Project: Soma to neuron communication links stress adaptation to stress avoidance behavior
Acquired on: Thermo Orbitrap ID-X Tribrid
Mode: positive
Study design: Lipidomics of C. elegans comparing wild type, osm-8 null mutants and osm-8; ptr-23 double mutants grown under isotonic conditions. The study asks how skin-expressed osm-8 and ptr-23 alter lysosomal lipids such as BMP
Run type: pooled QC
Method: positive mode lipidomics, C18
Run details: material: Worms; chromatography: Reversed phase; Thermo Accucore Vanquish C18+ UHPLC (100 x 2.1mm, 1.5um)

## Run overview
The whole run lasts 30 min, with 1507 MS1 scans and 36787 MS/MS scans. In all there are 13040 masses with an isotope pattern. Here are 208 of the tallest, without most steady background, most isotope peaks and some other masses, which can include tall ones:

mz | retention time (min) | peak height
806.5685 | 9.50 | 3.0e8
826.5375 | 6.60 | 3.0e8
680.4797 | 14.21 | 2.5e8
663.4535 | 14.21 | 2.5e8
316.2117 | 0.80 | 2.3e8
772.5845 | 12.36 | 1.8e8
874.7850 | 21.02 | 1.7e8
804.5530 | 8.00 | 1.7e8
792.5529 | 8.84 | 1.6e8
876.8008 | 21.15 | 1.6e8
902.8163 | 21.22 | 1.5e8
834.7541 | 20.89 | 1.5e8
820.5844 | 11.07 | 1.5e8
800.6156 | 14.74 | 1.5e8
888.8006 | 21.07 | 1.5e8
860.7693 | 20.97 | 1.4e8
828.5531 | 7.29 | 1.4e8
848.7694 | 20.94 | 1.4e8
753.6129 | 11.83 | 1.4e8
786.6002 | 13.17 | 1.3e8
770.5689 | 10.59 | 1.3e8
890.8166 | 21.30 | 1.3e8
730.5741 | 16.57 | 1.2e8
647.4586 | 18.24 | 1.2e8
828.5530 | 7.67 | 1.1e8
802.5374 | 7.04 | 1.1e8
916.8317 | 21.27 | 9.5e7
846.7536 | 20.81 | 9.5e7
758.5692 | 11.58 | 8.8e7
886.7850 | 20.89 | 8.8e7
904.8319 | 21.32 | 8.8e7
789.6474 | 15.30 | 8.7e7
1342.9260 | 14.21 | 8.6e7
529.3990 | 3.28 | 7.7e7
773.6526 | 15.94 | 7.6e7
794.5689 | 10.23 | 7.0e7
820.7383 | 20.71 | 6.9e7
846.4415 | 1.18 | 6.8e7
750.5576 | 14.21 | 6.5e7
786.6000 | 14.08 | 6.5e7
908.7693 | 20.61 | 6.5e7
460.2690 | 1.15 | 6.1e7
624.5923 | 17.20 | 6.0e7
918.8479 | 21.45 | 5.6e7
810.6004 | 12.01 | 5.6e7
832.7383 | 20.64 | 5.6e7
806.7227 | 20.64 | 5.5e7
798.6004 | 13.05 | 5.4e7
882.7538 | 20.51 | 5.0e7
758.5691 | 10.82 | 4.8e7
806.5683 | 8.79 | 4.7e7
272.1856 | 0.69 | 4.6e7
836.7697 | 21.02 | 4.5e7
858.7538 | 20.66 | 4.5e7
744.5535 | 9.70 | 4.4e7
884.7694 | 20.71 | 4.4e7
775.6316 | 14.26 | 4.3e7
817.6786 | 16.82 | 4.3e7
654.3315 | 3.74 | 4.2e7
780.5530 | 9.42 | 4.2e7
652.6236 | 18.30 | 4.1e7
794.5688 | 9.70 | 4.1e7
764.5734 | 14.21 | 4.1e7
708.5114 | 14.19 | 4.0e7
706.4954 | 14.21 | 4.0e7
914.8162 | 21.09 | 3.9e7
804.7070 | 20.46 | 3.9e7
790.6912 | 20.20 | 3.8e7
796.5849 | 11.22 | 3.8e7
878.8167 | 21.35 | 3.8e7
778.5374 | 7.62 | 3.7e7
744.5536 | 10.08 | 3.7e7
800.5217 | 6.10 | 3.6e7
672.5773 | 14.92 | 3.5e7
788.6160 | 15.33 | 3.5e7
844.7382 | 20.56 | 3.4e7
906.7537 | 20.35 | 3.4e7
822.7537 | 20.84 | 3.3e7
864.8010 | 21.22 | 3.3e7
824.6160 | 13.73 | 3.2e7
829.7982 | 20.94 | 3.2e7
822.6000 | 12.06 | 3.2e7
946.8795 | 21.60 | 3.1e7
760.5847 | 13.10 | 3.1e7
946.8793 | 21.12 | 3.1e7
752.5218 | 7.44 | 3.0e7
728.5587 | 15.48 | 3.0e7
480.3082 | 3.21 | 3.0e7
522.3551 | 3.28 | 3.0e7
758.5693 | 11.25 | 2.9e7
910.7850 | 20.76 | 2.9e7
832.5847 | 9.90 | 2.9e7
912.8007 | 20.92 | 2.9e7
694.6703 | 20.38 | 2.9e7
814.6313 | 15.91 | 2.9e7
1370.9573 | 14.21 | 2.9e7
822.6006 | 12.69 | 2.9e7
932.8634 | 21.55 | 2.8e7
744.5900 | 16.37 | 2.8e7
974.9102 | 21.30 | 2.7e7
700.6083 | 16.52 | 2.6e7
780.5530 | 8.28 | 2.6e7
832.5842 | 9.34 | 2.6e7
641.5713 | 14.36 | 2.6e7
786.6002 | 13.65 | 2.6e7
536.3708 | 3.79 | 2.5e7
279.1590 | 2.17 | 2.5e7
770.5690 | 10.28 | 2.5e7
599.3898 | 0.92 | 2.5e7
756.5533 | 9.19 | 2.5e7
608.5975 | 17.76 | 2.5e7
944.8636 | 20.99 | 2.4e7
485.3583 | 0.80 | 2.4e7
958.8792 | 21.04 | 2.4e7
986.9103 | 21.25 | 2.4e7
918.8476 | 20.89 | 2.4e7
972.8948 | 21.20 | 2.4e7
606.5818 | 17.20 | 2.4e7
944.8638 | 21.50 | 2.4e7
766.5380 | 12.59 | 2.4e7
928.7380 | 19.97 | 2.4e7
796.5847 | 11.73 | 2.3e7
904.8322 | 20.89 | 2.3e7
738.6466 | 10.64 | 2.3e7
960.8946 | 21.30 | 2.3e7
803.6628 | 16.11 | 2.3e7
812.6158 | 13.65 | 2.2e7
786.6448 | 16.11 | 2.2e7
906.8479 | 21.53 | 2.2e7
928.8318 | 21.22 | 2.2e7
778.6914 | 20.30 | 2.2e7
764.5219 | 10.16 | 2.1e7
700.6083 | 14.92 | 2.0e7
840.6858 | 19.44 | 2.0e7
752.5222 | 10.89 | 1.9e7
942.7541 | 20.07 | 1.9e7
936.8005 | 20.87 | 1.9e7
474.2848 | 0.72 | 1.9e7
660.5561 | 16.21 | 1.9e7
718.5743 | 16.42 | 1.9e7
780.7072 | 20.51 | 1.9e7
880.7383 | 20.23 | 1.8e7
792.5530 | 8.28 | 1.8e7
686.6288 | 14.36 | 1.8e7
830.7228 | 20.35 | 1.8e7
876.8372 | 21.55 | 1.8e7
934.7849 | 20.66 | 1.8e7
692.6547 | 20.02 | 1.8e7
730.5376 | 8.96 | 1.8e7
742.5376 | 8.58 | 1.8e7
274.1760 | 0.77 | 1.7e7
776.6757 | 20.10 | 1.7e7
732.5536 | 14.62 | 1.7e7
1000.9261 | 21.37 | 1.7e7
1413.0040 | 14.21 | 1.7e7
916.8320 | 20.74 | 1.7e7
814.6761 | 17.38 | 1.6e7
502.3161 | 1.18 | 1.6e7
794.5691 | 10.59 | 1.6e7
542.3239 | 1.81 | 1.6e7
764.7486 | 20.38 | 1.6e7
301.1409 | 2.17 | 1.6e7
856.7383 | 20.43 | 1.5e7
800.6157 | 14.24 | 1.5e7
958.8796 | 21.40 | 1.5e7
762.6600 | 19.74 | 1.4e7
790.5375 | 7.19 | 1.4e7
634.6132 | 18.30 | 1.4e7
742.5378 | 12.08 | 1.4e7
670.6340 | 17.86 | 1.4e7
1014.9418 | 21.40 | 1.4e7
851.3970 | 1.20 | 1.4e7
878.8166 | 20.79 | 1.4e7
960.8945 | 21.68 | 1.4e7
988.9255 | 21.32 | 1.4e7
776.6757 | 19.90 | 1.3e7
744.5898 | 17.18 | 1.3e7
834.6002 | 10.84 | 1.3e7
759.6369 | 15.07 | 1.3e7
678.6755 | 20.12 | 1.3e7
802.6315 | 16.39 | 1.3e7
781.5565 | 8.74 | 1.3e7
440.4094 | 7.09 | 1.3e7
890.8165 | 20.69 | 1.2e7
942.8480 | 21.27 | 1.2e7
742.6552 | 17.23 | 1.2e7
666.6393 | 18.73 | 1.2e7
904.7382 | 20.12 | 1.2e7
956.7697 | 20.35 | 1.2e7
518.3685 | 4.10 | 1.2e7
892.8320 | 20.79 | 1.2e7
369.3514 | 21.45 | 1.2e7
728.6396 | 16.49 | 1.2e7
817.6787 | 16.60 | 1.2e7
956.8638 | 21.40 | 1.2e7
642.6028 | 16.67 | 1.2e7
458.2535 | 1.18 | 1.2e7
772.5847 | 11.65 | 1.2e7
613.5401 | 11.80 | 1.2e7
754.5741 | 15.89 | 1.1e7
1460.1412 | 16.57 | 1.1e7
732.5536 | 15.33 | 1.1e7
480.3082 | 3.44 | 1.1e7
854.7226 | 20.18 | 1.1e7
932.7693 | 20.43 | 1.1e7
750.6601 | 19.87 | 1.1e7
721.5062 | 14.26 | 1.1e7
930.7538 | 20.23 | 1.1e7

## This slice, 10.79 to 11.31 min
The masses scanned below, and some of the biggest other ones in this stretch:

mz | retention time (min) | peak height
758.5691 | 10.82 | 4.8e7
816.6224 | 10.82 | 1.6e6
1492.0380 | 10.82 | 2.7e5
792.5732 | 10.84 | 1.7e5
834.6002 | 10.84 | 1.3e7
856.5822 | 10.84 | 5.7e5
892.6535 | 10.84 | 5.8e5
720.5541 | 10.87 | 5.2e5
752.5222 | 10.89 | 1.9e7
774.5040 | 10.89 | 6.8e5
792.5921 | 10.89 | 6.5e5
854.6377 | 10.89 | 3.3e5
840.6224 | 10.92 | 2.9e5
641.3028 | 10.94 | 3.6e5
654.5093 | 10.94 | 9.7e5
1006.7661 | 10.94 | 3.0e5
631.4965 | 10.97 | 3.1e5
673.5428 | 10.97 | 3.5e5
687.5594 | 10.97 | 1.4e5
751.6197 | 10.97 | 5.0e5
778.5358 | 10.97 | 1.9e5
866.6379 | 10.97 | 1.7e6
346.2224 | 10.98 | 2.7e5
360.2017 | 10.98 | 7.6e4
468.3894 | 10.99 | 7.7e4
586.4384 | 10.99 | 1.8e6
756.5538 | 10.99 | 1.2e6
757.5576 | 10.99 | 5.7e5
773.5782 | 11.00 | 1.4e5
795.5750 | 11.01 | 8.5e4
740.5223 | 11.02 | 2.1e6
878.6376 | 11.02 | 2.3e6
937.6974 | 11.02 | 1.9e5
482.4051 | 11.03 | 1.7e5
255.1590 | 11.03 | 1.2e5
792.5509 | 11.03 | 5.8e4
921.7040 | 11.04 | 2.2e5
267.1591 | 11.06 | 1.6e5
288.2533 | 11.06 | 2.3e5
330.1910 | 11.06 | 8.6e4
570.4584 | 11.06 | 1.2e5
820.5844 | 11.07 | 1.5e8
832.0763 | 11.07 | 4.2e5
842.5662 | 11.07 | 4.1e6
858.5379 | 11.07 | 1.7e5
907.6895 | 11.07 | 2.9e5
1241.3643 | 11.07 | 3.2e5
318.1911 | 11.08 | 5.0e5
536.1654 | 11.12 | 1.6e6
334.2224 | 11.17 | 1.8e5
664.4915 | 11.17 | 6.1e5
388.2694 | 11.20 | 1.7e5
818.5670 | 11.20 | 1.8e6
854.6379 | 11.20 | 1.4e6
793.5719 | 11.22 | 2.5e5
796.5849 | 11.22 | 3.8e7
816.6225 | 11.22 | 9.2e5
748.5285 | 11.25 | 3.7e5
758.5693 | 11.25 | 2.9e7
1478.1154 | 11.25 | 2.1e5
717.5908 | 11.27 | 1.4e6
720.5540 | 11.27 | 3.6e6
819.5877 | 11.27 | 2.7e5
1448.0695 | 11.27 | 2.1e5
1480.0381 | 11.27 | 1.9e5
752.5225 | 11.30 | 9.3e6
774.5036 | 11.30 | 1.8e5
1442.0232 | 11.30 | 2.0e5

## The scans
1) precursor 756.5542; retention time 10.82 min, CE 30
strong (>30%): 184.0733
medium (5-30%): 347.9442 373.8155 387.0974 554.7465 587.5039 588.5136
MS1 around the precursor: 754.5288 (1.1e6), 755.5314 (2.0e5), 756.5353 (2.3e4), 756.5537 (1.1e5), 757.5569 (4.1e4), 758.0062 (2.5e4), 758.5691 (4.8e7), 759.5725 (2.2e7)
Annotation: Fragments are those of a phosphatidylcholine. Mass fits PC 34:3, C42H78NO8P, as [M+H]+. Only the total of carbons and double bonds is known.
Peaks: 588.5136 C41H66NO+; 587.5039 C38H67O4+; 184.0733 C5H15NO4P+

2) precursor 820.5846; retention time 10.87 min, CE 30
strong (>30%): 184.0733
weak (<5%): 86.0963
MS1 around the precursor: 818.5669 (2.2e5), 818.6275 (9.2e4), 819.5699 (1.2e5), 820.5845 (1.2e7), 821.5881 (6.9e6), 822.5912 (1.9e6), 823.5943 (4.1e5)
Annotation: C47H83NO8P+; most likely C47H82NO8P as [M+H]+. No structure assigned. Confidence 0.96. Class: Glycerophospholipids.
Peaks: 184.0733 C5H15NO4P+

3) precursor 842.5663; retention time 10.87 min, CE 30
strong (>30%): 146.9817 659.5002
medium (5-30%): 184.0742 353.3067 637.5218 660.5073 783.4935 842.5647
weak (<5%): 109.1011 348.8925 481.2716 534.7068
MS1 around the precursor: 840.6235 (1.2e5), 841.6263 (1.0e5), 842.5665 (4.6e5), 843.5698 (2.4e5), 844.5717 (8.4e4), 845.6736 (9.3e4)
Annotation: Comes out with scan 2, and together they fit one molecule, C47H82NO8P, as [M+H]+ there and [M+Na]+ here. So this ion is probably C47H82NNaO8P+.
Peaks: 842.5647 C47H82NNaO8P+ (precursor); 783.4935 C44H73NaO8P+ (C3H9N lost); 660.5073 C38H72NNaO4P+; 637.5218 C45H67NO+•; 481.2716 C26H42O6P+; 146.9817 C2H5NaO4P+

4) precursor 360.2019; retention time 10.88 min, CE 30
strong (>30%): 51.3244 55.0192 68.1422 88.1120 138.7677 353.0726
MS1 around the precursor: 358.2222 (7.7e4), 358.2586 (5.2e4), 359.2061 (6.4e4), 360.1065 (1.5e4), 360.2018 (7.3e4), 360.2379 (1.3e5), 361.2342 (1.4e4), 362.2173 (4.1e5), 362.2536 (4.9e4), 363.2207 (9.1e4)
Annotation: Ion formula probably C17H30NO7+. This ion alone may not settle the call. Much of the strong signal is not assigned to this ion. The spectrum may be mixed.

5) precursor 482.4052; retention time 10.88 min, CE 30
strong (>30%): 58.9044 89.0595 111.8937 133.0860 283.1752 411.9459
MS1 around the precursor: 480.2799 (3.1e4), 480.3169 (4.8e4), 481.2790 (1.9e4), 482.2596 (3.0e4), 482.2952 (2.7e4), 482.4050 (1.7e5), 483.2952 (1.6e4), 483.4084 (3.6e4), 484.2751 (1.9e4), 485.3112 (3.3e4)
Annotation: C25H56NO7+; most likely C25H52O7 as [M+NH4]+. No structure assigned. Confidence 0.95. Class: Organooxygen compounds.
Peaks: 283.1752 C12H27O7+

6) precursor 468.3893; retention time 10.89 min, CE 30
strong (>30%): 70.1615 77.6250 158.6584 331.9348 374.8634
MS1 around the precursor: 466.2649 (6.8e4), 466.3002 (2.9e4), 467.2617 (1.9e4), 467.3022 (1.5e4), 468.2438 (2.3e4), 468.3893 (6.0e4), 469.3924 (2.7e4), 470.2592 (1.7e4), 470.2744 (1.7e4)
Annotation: Ion formula probably C24H54NO7+. A better scan would help confirm this. Much of the strong signal is not assigned to this ion.

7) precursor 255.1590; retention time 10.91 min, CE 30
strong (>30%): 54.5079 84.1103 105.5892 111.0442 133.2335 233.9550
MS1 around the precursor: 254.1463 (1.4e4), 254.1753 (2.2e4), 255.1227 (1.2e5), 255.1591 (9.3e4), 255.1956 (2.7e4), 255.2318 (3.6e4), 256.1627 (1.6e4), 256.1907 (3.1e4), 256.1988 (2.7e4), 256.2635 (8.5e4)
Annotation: Ion formula probably C14H23O4+. A better scan would help confirm this. Much of the strong signal is not assigned to this ion. The spectrum may be mixed.

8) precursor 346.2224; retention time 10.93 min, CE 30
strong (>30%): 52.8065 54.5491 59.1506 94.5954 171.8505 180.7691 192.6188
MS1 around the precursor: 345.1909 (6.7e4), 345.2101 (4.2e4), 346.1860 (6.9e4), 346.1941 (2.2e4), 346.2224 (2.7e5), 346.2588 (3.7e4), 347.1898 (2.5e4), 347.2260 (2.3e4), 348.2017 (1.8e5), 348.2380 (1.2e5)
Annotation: Ion formula probably C17H32NO6+. A better scan would help confirm this. Much of the strong signal is not assigned to this ion.

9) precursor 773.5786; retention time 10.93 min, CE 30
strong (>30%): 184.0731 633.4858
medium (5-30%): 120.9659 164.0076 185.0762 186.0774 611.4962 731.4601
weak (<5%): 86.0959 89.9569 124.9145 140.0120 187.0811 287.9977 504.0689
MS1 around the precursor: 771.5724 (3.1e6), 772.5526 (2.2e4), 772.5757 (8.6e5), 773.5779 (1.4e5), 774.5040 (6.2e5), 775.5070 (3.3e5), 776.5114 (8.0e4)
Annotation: Ion formula probably C42H82N2O8P+. This ion alone may not settle the call. Confidence 0.90.
Peaks: 633.4858 C35H70O7P+; 184.0731 C5H15NO4P+

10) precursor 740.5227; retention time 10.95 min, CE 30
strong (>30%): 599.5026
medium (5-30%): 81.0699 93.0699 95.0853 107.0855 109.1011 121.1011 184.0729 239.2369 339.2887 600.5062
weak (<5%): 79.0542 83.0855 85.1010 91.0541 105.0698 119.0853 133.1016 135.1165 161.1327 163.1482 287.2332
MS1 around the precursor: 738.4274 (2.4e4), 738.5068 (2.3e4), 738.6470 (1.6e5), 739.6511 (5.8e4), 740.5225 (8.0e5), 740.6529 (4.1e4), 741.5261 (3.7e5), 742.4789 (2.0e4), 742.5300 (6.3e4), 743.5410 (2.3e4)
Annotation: Composition C41H75NO8P+; not identified further. Confidence 1.00. Class: Glycerophospholipids.
Peaks: 599.5026 C39H67O4+; 339.2887 C21H39O3+; 239.2369 C16H31O+; 184.0729 C5H15NO4P+; 161.1327 C12H17+; 135.1165 C10H15+; 133.1016 C10H13+; 121.1011 C9H13+; 119.0853 C9H11+; 109.1011 C8H13+; 107.0855 C8H11+; 105.0698 C8H9+; 95.0853 C7H11+; 93.0699 C7H9+; 81.0699 C6H9+

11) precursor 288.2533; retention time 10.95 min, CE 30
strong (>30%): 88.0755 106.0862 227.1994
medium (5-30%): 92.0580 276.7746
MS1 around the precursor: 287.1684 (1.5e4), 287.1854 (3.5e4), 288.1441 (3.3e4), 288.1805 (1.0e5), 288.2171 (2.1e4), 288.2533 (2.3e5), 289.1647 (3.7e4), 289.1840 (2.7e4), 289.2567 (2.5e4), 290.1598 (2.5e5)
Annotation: Lauryl diethanolamide, CCCCCCCCCCCC(=O)N(CCO)CCO or a close isomer (C16H33NO3, [M+H]+). Confidence 0.97. Class: Fatty Acyls.
Peaks: 227.1994 C14H27O2+ (C2H7NO lost); 106.0862 C4H12NO2+; 88.0755 C4H10NO+
Candidates for C16H33NO3 [M+H]+, with the chance of each: Lauryl diethanolamide, CCCCCCCCCCCC(=O)N(CCO)CCO 16%; something else 84%

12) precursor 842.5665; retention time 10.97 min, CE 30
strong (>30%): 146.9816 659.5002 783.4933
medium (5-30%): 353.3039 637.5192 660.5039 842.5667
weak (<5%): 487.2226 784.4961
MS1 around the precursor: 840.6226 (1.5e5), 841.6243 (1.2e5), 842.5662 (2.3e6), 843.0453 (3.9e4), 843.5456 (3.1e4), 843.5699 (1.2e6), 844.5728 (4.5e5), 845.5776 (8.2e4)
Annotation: Elutes with scan 2, and the two masses fit one molecule, C47H82NO8P, as [M+H]+ there and [M+Na]+ here. So this ion is probably C47H82NNaO8P+.
Peaks: 842.5667 C47H82NNaO8P+ (precursor); 783.4933 C44H73NaO8P+ (C3H9N lost); 637.5192 C42H69O4+; 353.3039 C22H41O3+; 146.9816 C2H5NaO4P+

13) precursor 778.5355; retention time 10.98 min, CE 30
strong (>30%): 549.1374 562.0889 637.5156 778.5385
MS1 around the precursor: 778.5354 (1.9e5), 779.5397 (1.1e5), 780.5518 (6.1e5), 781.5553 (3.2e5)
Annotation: Composition C42H78NNaO8P+; not identified further. This ion alone may not settle the call.

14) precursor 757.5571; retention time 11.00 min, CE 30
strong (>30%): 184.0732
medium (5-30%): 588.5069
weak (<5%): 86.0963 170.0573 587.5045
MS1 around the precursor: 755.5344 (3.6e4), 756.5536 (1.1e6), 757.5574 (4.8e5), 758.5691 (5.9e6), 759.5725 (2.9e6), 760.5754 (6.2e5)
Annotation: Tentatively PE-NMe2(20:3(5Z,8Z,11Z)/15:0), CCCCCCCCC=CCC=CCC=CCCCC(=O)OCC(COP(=O)(O)OCCN(C)C)OC(=O)CCCCCCCCCCCCCC or a related isomer (C42H78NO8P, [M+H]+). Confidence 0.52. Class: Glycerophospholipids. What was isolated is the M+1 isotope of that ion.

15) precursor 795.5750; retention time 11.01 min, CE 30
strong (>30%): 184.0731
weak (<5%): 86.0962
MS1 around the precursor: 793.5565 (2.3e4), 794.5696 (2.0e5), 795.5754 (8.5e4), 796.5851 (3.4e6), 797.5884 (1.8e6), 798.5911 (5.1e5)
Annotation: Ion formula probably C45H81NO8P+.

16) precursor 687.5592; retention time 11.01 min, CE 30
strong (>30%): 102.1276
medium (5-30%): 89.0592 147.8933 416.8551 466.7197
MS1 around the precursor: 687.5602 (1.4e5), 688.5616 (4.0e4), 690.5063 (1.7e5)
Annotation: By mass alone: 102.1276 C6H16N+, 89.0592 C4H9O2+.

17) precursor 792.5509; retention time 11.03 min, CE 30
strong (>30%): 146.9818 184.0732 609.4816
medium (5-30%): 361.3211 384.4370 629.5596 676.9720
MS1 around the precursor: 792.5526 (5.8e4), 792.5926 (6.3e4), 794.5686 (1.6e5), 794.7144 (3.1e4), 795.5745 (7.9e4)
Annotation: Ion formula probably C45H79NO8P+. A better scan would help confirm this. The spectrum may be mixed.

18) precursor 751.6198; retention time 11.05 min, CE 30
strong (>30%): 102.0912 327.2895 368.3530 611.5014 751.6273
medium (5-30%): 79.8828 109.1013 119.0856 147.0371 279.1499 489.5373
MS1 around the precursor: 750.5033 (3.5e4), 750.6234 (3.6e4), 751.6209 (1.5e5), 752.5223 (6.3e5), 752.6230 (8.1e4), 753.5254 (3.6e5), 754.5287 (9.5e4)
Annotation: By mass alone: 119.0856 C9H11+, 109.1013 C8H13+, 102.0912 C5H12NO+.

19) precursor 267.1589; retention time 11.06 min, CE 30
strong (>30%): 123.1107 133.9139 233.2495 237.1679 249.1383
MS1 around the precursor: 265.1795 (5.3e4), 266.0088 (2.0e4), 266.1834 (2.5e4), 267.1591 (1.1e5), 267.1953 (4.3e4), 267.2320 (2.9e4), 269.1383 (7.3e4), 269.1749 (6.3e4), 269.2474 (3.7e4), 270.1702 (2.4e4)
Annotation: Composition C15H23O4+; not identified further. A better scan would help confirm this. Much of the strong signal is not assigned to this ion.

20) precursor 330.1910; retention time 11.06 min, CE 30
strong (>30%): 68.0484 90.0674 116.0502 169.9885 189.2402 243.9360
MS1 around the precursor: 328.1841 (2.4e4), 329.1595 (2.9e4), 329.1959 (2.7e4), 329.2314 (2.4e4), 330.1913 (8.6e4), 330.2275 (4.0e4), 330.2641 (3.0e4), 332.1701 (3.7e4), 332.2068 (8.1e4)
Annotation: Ion formula probably C16H28NO6+. A better scan would help confirm this. Much of the strong signal is not assigned to this ion.

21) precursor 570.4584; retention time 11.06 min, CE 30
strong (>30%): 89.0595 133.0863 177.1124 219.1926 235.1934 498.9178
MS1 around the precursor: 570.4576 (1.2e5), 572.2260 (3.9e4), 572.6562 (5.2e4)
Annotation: Ion formula probably C29H64NO9+. Confidence 0.87. Class: Organooxygen compounds.
Peaks: 235.1934 C15H25NO+•; 177.1124 C8H17O4+; 133.0863 C6H13O3+; 89.0595 C4H9O2+

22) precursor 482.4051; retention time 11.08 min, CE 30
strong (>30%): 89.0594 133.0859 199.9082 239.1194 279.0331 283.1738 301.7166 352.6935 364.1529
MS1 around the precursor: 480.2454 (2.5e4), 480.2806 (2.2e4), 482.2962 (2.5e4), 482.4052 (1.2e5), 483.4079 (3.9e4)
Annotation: Composition C25H56NO7+; not identified further. A better scan would help confirm this. Much of the strong signal is not assigned to this ion.

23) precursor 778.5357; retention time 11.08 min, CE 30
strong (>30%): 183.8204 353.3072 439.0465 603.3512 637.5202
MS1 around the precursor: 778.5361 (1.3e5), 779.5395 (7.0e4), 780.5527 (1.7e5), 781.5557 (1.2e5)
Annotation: Ion formula probably C44H77NO8P+. A better scan would help confirm this.

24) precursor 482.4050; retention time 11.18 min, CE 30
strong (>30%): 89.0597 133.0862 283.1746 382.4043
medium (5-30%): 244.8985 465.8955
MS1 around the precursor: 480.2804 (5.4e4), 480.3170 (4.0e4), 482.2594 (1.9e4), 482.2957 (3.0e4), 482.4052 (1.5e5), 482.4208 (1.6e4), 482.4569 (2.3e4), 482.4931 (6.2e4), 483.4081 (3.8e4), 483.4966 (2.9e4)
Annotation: C25H56NO7+; most likely C25H52O7 as [M+NH4]+. No structure assigned. Confidence 0.96. Class: Organooxygen compounds.
Peaks: 283.1746 C12H27O7+

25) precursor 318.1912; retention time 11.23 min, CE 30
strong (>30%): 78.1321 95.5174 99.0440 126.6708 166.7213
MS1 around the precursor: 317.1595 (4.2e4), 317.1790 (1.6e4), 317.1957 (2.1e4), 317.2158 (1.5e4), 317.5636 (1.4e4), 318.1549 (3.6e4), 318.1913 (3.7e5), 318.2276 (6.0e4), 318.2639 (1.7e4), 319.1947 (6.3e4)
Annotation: Ion formula probably C15H28NO6+. A better scan would help confirm this. Much of the strong signal is not assigned to this ion.

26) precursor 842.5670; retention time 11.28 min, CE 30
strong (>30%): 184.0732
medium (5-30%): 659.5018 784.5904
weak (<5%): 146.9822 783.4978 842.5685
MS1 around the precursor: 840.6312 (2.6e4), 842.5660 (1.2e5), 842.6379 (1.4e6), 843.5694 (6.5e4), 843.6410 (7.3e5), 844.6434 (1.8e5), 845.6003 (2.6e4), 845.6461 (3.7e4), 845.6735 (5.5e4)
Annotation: This mass peaks at the same time as that of scan 2, and the two masses fit one molecule, C47H82NO8P, as [M+H]+ there and [M+Na]+ here. The ion is then C47H82NNaO8P+.
Peaks: 842.5685 C47H82NNaO8P+ (precursor); 659.5018 C44H67O4+; 146.9822 C2H5NaO4P+

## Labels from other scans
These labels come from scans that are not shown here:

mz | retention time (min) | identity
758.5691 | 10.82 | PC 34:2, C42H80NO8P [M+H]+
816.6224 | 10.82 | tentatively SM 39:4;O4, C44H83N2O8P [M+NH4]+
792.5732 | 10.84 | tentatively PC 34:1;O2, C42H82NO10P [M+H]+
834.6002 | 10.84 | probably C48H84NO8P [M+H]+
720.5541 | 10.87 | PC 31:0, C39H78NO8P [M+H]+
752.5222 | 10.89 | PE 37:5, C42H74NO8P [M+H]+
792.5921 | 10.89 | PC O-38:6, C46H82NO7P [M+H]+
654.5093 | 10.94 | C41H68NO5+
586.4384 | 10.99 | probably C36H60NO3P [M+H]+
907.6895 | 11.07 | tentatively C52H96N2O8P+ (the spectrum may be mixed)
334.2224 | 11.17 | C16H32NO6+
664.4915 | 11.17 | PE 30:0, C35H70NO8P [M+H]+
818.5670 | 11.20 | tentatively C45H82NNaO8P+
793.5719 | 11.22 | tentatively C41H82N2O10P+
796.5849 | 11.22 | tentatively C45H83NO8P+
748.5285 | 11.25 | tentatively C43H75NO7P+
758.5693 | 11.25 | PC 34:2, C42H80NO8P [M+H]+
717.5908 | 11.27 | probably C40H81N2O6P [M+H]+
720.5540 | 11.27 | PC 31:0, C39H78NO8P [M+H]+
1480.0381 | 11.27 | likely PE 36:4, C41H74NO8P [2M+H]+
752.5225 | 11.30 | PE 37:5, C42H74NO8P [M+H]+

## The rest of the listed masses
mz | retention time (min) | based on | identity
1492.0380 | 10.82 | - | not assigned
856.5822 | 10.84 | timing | probably [M+Na]+ of the molecule that gives 834.6002 (C48H84NO8P)
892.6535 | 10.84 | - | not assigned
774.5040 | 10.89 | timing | probably [M+Na]+ of the molecule that gives 752.5222 (PE 37:5)
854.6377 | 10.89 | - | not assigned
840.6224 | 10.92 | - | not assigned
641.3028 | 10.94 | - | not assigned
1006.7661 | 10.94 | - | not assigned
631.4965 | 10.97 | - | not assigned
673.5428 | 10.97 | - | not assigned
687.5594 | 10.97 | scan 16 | not assigned
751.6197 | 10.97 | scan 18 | not assigned
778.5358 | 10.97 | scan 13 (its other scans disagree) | probably C42H78NNaO8P+
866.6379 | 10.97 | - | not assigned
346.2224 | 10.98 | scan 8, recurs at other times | tentatively C17H32NO6+ (the spectrum may be mixed) (perhaps background, or a peak's tail)
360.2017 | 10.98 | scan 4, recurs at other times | tentatively C17H30NO7+ (the spectrum may be mixed) (perhaps background, or a peak's tail)
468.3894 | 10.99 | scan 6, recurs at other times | tentatively C24H54NO7+ (the spectrum may be mixed) (perhaps background, or a peak's tail)
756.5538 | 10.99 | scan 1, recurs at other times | PC 34:3, C42H78NO8P [M+H]+ (perhaps background, or a peak's tail)
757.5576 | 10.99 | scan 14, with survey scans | probably an isotope peak of 756.5538
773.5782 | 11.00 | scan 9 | tentatively C42H82N2O8P+
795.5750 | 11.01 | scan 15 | perhaps an isotope peak of C45H81NO8P+
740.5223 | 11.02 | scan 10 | C41H75NO8P+
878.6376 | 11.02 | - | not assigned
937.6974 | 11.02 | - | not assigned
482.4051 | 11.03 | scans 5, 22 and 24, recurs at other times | probably C25H52O7 [M+NH4]+ (perhaps background, or a peak's tail)
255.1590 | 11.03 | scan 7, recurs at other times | tentatively C14H23O4+ (the spectrum may be mixed) (perhaps background, or a peak's tail)
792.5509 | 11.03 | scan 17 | tentatively C45H79NO8P+ (the spectrum may be mixed)
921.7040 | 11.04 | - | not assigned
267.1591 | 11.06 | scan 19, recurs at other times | probably C15H23O4+ (the spectrum may be mixed) (perhaps background, or a peak's tail)
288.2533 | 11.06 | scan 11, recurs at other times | Lauryl diethanolamide or an isomer, C16H33NO3 [M+H]+, usually a lab contaminant (perhaps background, or a peak's tail)
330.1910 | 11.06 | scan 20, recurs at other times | tentatively C16H28NO6+ (the spectrum may be mixed) (perhaps background, or a peak's tail)
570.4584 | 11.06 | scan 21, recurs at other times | tentatively C29H64NO9+ (perhaps background, or a peak's tail)
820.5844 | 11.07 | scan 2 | probably C47H82NO8P [M+H]+
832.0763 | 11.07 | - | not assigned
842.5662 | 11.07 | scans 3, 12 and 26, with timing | probably [M+Na]+ of the molecule that gives 820.5844 (C47H82NO8P)
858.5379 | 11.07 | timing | probably [M+K]+ of the molecule that gives 820.5844 (C47H82NO8P)
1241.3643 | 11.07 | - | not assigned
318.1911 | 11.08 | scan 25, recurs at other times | tentatively C15H28NO6+ (the spectrum may be mixed) (perhaps background, or a peak's tail)
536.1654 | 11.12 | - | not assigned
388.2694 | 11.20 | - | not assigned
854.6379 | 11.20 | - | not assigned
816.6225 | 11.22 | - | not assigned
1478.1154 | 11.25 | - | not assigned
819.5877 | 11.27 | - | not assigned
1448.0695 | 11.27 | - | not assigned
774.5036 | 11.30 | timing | probably [M+Na]+ of the molecule that gives 752.5225 (PE 37:5)
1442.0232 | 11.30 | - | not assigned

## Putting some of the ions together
- At 10.84 min, 2 masses probably come from one molecule, C48H84NO8P: 834.6002 [M+H]+ and 856.5822 [M+Na]+.
- At 10.89 min, 2 masses probably come from one molecule, PE 37:5 (C42H74NO8P): 752.5222 [M+H]+ and 774.5040 [M+Na]+.
- At 11.07 min, 3 masses probably come from one molecule, C47H82NO8P: 820.5844 [M+H]+, 842.5662 [M+Na]+ and 858.5379 [M+K]+.
- At 11.30 min, 2 masses probably come from one molecule, PE 37:5 (C42H74NO8P): 752.5225 [M+H]+ and 774.5036 [M+Na]+.